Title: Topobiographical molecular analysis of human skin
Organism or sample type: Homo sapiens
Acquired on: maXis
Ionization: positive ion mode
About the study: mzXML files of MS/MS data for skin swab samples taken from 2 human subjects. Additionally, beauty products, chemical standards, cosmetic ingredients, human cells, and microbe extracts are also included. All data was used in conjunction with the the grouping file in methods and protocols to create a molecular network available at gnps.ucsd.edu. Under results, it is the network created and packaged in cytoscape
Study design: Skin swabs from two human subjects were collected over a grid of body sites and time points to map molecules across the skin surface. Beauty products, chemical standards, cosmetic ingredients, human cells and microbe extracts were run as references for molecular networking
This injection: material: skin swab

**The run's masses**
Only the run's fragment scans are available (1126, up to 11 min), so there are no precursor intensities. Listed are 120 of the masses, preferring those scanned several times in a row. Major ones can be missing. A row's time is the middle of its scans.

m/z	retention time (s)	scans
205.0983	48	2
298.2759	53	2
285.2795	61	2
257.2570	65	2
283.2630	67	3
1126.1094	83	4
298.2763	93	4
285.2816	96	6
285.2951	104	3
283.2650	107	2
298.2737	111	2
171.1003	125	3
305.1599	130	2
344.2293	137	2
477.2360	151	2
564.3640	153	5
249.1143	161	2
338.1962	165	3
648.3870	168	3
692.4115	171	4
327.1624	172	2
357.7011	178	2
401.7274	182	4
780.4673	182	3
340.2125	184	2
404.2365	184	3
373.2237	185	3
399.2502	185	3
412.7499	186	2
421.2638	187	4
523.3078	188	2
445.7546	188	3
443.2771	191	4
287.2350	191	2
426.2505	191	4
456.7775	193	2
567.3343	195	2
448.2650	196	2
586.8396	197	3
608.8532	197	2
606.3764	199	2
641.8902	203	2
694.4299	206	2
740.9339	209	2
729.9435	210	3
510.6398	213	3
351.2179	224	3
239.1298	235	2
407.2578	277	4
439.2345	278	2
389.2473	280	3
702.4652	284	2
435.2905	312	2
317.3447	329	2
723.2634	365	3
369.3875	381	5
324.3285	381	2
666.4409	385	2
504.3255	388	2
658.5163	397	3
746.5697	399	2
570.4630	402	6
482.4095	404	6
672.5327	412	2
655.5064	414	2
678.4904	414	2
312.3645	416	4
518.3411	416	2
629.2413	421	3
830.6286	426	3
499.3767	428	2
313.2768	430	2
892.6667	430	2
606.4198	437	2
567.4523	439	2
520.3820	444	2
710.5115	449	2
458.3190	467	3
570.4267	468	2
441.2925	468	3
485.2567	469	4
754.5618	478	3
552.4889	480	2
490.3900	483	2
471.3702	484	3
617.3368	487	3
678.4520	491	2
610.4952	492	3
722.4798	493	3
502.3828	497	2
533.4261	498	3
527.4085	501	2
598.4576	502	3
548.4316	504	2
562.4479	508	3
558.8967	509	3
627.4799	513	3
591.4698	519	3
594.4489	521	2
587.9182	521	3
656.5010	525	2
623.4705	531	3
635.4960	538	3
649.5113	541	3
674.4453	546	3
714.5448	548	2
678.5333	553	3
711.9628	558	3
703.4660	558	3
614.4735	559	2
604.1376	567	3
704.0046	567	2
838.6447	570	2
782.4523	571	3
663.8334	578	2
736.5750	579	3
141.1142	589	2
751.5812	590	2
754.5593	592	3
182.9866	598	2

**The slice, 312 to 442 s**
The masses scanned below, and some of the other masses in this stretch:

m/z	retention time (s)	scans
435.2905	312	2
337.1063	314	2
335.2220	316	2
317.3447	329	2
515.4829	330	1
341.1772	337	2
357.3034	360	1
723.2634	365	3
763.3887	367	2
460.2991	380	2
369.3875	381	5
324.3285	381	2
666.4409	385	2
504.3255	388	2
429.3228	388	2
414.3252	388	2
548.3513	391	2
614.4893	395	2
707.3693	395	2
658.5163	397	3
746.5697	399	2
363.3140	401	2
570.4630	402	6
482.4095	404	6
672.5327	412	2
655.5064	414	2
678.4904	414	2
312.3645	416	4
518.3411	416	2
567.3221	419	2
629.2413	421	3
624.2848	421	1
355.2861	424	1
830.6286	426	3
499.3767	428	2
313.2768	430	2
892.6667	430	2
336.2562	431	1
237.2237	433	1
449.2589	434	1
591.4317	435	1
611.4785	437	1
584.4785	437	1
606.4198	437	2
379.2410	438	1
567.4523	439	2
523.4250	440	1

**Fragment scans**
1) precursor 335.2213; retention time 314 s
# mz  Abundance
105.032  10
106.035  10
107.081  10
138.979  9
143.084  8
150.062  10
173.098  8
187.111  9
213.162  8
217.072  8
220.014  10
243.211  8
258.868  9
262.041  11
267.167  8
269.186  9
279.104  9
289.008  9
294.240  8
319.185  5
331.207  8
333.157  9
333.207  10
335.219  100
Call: Best ion formula, uncertain: C20H31O4+. This scan alone may not settle the call.

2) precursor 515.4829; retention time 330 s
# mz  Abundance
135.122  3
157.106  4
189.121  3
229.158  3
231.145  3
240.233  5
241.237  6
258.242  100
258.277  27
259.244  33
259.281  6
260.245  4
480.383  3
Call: Best ion formula, uncertain: C30H63N2O4+. This scan alone may not settle the call. Estimated probability 0.81.
Annotated peaks:
240.233 C15H30NO+
258.242 C15H32NO2+
258.277 C16H36NO+

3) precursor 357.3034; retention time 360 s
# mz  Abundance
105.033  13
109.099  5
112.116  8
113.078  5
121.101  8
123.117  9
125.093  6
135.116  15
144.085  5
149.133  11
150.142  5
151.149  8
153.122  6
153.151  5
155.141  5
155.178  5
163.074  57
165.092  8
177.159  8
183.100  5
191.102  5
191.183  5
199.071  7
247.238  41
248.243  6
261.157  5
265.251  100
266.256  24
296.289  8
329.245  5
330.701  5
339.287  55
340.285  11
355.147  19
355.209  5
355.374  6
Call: A weak lead: MG 18:1, C21H40O4, [M+H]+. Estimated probability 0.53.
Annotated peaks:
105.033 C7H5O+
109.099 C8H13+
121.101 C9H13+
123.117 C9H15+
125.093 C8H13O+
135.116 C10H15+
149.133 C11H17+
151.149 C11H19+
155.141 C10H19O+
155.178 C11H23+
165.092 C10H13O2+
183.100 C10H15O3+
247.238 C18H31+
265.251 C18H33O+
339.287 C21H39O3+

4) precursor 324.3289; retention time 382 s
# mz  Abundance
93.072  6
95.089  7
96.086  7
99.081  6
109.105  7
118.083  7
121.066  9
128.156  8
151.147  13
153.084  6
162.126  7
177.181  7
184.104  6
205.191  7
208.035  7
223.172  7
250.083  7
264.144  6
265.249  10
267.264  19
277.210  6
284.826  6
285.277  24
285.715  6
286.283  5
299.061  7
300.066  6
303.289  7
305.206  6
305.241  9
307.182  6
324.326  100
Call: Best ion formula, uncertain: C21H42NO+. May be an in-source fragment.

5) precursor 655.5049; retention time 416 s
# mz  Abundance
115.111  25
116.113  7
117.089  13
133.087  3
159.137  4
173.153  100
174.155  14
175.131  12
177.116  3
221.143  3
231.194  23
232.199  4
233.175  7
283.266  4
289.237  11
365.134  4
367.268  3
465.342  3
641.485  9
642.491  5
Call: Ion C34H71O11+, likely [M+H]+ of C34H70O11; structure open. Estimated probability 0.89. Class: Organooxygen compounds.
Annotated peaks:
115.111 C7H15O+
117.089 C6H13O2+
159.137 C9H19O2+
173.153 C10H21O2+
175.131 C9H19O3+
231.194 C13H27O3+
233.175 C12H25O4+
289.237 C16H33O4+
641.485 C33H69O11+
Possible structures for C34H70O11 [M+H]+ (probability):
CCCCOC(C)COC(C)COC(C)COC(C)COC(C)COC(C)COC(C)COC(C)COC(C)COC(C)CO 23%
CCCCOCC(C)OCC(C)OCC(C)OCC(C)OCC(C)OCC(C)OCC(C)OCC(C)OCC(C)OCC(C)O (in silico) 6%
other 71%

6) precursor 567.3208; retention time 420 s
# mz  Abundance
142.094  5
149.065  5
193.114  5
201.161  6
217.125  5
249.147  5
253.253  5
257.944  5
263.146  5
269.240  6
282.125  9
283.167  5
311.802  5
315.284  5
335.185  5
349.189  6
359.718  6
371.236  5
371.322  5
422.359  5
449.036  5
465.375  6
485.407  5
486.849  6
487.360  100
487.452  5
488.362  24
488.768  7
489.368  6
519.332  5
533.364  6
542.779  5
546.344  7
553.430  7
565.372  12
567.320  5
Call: [M+Na]+ of C25H52O10S; a weak lead is CCCCCCCCCCCCCOCCOCCOCCOCCOCCOCCOS(=O)(=O)O or something close to it. This scan alone may not settle the call. Estimated probability 0.59.
Annotated peaks:
217.125 C11H21O2S+
253.253 C17H33O+
315.284 C19H39O3+
335.185 C16H31O5S+
487.360 C25H52NaO7+
567.320 precursor

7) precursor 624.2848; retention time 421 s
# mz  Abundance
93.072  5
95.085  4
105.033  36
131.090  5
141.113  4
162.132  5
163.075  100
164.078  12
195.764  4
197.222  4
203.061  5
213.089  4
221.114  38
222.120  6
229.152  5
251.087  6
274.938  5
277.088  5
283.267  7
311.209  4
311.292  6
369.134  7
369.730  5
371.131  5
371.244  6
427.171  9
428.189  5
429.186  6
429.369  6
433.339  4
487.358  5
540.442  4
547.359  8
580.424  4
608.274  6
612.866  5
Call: Best ion formula, uncertain: C34H42NO10+. This scan alone may not settle the call. Estimated probability 0.69.
Annotated peaks:
95.085 C7H11+
105.033 C7H5O+
163.075 C10H11O2+
213.089 C14H13O2+
221.114 C13H17O3+
251.087 C13H15O5+
277.088 C11H17O8+
371.131 C17H23O9+
427.171 C24H27O7+
428.189 C20H30NO9+

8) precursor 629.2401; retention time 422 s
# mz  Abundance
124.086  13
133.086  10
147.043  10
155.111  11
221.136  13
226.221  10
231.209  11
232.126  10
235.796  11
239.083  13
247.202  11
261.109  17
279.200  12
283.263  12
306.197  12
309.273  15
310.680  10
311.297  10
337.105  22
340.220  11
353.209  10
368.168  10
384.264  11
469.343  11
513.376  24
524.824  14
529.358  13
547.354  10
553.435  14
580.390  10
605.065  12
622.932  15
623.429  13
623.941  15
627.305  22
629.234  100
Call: Best ion formula, uncertain: C36H37O10+. This ion alone may not settle the call.

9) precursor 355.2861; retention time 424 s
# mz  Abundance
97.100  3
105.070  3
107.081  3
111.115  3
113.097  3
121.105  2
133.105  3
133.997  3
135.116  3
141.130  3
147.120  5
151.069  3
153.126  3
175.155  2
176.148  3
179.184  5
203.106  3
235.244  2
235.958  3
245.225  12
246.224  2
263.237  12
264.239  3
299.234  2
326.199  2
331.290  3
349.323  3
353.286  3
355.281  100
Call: A weak lead: MG 18:2, C21H38O4, [M+H]+.

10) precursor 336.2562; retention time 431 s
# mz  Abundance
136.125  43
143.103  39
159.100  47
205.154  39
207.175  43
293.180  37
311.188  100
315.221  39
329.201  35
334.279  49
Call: Best ion formula, uncertain: C20H34NO3+. This scan alone may not settle the call.

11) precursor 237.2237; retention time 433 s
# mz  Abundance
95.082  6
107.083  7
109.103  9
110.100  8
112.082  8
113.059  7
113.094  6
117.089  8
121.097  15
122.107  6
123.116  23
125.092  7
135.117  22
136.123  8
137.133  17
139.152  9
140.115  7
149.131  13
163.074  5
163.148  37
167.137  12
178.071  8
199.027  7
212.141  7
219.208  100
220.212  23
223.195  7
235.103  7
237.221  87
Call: Best ion formula, uncertain: C16H29O+. Estimated probability 0.87.
Annotated peaks:
107.083 C8H11+
113.094 C7H13O+
123.116 C9H15+
135.117 C10H15+
137.133 C10H17+
149.131 C11H17+
163.148 C12H19+
219.208 C16H27+
237.221 precursor
Possible structures for C16H28O [M+H]+ (probability):
Ambroxide, CC1(C)CCCC2(C)C1CCC1(C)OCCC12 46%
CC(O)C1C2CCC3C2C(C)(C)CCCC31C 5%
other 49%

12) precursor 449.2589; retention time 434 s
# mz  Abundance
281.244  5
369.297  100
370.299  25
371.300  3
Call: Likely 2-[2-(2-tetradecoxyethoxy)ethoxy]ethyl hydrogen sulfate, CCCCCCCCCCCCCCOCCOCCOCCOS(=O)(=O)O or a close isomer (C20H42O7S, [M+Na]+). Estimated probability 0.78. Class: Organic sulfuric acids and derivatives.
Annotated peaks:
369.297 C20H42NaO4+

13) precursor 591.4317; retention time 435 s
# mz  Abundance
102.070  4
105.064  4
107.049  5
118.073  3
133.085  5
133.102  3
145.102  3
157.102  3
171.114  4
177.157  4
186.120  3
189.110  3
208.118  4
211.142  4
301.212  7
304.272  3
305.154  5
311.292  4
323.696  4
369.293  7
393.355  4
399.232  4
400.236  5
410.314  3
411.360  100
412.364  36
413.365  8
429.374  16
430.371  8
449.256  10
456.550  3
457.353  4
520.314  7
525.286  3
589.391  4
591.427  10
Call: Ion C35H59O7+, likely [M+H]+ of C35H58O7; structure open. Estimated probability 0.73.
Annotated peaks:
107.049 C7H7O+
171.114 C13H15+
301.212 C20H29O2+
305.154 C21H21O2+
399.232 C21H35O7+
411.360 C29H47O+
429.374 C29H49O2+
449.256 C25H37O7+
591.427 precursor
Possible structures for C35H58O7 [M+H]+ (probability):
CCC(CCC(C)C1CCC2C3C(=O)C=C4CC(OC5OC(CO)C(O)C(O)C5O)CCC4(C)C3CCC12C)C(C)C 45%
other 55%

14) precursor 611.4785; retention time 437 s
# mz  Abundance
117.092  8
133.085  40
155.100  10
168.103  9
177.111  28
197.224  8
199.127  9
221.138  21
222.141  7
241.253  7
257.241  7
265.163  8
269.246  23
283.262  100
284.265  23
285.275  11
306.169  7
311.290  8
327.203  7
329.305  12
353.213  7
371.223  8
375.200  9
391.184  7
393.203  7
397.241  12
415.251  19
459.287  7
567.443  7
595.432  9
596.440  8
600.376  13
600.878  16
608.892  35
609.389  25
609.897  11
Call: Best ion formula, uncertain: C32H67O10+. This scan alone may not settle the call. Estimated probability 0.67.
Annotated peaks:
117.092 C6H13O2+
133.085 C6H13O3+
177.111 C8H17O4+
197.224 C14H29+
221.138 C10H21O5+
241.253 C16H33O+
265.163 C12H25O6+
269.246 C17H33O2+
283.262 C18H35O2+
285.275 C18H37O2+
311.290 C20H39O2+
327.203 C14H31O8+
329.305 C20H41O3+
353.213 C16H33O8+
371.223 C16H35O9+
397.241 C18H37O9+
415.251 C18H39O10+
567.443 C30H63O9+
595.432 C31H63O10+
Possible structures for C32H66O10 [M+H]+ (probability):
CCCCCCCCCCCCCCOCCOCCOCCOCCOCCOCCOCCOCCOCCO 26%
CCCCCCCCCCCCOCCCCOCCOCCOCCOCCOCCOCCOCCOCCO 3%
other 71%

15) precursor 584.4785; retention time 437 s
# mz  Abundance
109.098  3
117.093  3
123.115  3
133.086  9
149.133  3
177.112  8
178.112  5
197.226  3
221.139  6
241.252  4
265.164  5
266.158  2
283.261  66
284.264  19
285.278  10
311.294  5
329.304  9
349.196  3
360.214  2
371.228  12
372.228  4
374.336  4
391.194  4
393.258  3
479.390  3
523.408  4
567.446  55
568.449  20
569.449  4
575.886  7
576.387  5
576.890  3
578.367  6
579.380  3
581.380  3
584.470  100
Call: Ion C30H66NO9+, likely [M+NH4]+ of C30H62O9; structure open. This scan alone may not settle the call. Estimated probability 0.72.
Annotated peaks:
123.115 C9H15+
133.086 C6H13O3+
177.112 C8H17O4+
197.226 C14H29+
221.139 C10H21O5+
241.252 C16H33O+
265.164 C12H25O6+
283.261 C18H35O2+
285.278 C18H37O2+
311.294 C20H39O2+
371.228 C16H35O9+
479.390 C26H55O7+
567.446 C30H63O9+
584.470 precursor
Possible structures for C30H62O9 [M+NH4]+ (probability):
CCCCCCCCCCCCCCOCCOCCOCCOCCOCCOCCOCCOCCO 49%
other 51%

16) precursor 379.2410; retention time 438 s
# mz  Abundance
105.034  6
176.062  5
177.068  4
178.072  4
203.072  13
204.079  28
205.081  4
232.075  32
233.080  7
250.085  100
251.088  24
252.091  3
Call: [M+NH4]+ of C24H27NO2, probably Octocrylene, CCCCC(CC)COC(=O)C(C#N)=C(c1ccccc1)c1ccccc1. Estimated probability 0.77. Class: Benzene and substituted derivatives.
Annotated peaks:
105.034 C7H5O+
177.068 C14H9+
204.079 C15H10N+ (piece *C(C#N)=C(c1ccccc1)c1ccccc1)
250.085 C16H12NO2+ (piece *OC(=O)C(C#N)=C(c1ccccc1)c1ccccc1)
Possible structures for C24H27NO2 [M+NH4]+ (probability):
Octocrylene, CCCCC(CC)COC(=O)C(C#N)=C(c1ccccc1)c1ccccc1 77%
octan-2-yl 2-cyano-3,3-diphenylprop-2-enoate, CCCCCCC(C)OC(=O)C(C#N)=C(c1ccccc1)c1ccccc1 4%
other 19%

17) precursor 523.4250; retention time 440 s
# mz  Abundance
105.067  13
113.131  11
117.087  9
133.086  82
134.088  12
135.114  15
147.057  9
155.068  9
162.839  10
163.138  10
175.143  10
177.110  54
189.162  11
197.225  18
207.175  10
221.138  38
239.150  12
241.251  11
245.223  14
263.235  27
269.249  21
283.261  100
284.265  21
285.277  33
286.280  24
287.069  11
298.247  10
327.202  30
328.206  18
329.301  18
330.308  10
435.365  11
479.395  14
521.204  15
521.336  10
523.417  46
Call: Ion C28H59O8+, likely [M+H]+ of C28H58O8; structure open. Estimated probability 0.82. Class: Organooxygen compounds. This scan alone may not settle the call.
Annotated peaks:
113.131 C8H17+
135.114 C10H15+
155.068 C8H11O3+
189.162 C14H21+
197.225 C14H29+
207.175 C14H23O+
239.150 C10H23O6+
241.251 C16H33O+
245.223 C18H29+
263.235 C18H31O+
269.249 C17H33O2+
283.261 C18H35O2+
285.277 C18H37O2+
327.202 C14H31O8+
329.301 C20H41O3+
435.365 C24H51O6+
479.395 C26H55O7+
523.417 precursor
Possible structures for C28H58O8 [M+H]+ (probability):
CCCCCCCCCCCCCCOCCOCCOCCOCCOCCOCCOCCO 36%
other 64%

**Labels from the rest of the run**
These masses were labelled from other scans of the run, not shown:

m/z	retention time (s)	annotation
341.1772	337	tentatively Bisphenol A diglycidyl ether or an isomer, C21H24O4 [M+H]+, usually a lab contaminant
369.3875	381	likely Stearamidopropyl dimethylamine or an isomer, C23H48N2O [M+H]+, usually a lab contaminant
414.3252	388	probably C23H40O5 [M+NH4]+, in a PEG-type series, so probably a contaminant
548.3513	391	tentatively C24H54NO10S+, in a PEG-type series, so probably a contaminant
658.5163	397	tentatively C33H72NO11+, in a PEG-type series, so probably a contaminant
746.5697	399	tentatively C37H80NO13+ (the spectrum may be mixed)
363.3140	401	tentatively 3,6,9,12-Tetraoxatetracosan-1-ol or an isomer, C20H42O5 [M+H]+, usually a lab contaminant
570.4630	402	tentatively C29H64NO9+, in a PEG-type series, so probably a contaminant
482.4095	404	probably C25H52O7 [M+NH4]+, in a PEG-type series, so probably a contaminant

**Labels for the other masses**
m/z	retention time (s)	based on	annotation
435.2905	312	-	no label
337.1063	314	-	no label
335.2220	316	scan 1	tentatively C20H31O4+
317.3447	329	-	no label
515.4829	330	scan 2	tentatively C30H63N2O4+
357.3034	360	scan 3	tentatively MG 18:1, C21H40O4 [M+H]+
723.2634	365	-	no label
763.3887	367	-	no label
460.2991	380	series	likely a PEG-type polymer or detergent, in a series with steps of C2H4O
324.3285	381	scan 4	tentatively C21H42NO+
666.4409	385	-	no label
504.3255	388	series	likely a PEG-type polymer or detergent, in a series with steps of C2H4O
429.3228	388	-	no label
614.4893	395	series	likely a PEG-type polymer or detergent, in a series with steps of C2H4O
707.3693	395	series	likely a PEG-type polymer or detergent, in a series with steps of C2H4O
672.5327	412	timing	probably [M+NH4]+ of the molecule that gives 655.5064 (C34H70O11)
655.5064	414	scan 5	probably C34H70O11 [M+H]+
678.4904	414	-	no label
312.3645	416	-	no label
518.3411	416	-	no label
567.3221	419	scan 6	tentatively CCCCCCCCCCCCCOCCOCCOCCOCCOCCOCCOS(=O)(=O)O or an isomer, C25H52O10S [M+Na]+, usually a lab contaminant
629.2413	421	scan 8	tentatively C36H37O10+
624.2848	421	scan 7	tentatively C34H42NO10+
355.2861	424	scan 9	tentatively MG 18:2, C21H38O4 [M+H]+
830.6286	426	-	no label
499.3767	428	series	likely a PEG-type polymer or detergent, in a series with steps of C2H4O
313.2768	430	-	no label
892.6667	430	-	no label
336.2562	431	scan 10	tentatively C20H34NO3+
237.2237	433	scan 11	tentatively C16H29O+
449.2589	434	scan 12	likely 2-[2-(2-tetradecoxyethoxy)ethoxy]ethyl hydrogen sulfate or an isomer, C20H42O7S [M+Na]+, usually a lab contaminant
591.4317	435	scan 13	probably C35H58O7 [M+H]+
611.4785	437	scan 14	tentatively C32H67O10+
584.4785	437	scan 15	probably C30H62O9 [M+NH4]+
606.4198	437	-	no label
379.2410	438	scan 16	likely Octocrylene, C24H27NO2 [M+NH4]+, usually a lab contaminant
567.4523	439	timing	probably [M+H]+ of the molecule that gives 584.4785 (C30H62O9)
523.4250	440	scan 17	probably C28H58O8 [M+H]+

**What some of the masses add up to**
- At 414 s, 2 masses probably come from one molecule, C34H70O11: 655.5064 [M+H]+ and 672.5327 [M+NH4]+.
- At 437 s, 2 masses probably come from one molecule, C30H62O9: 584.4785 [M+NH4]+ and 567.4523 [M+H]+.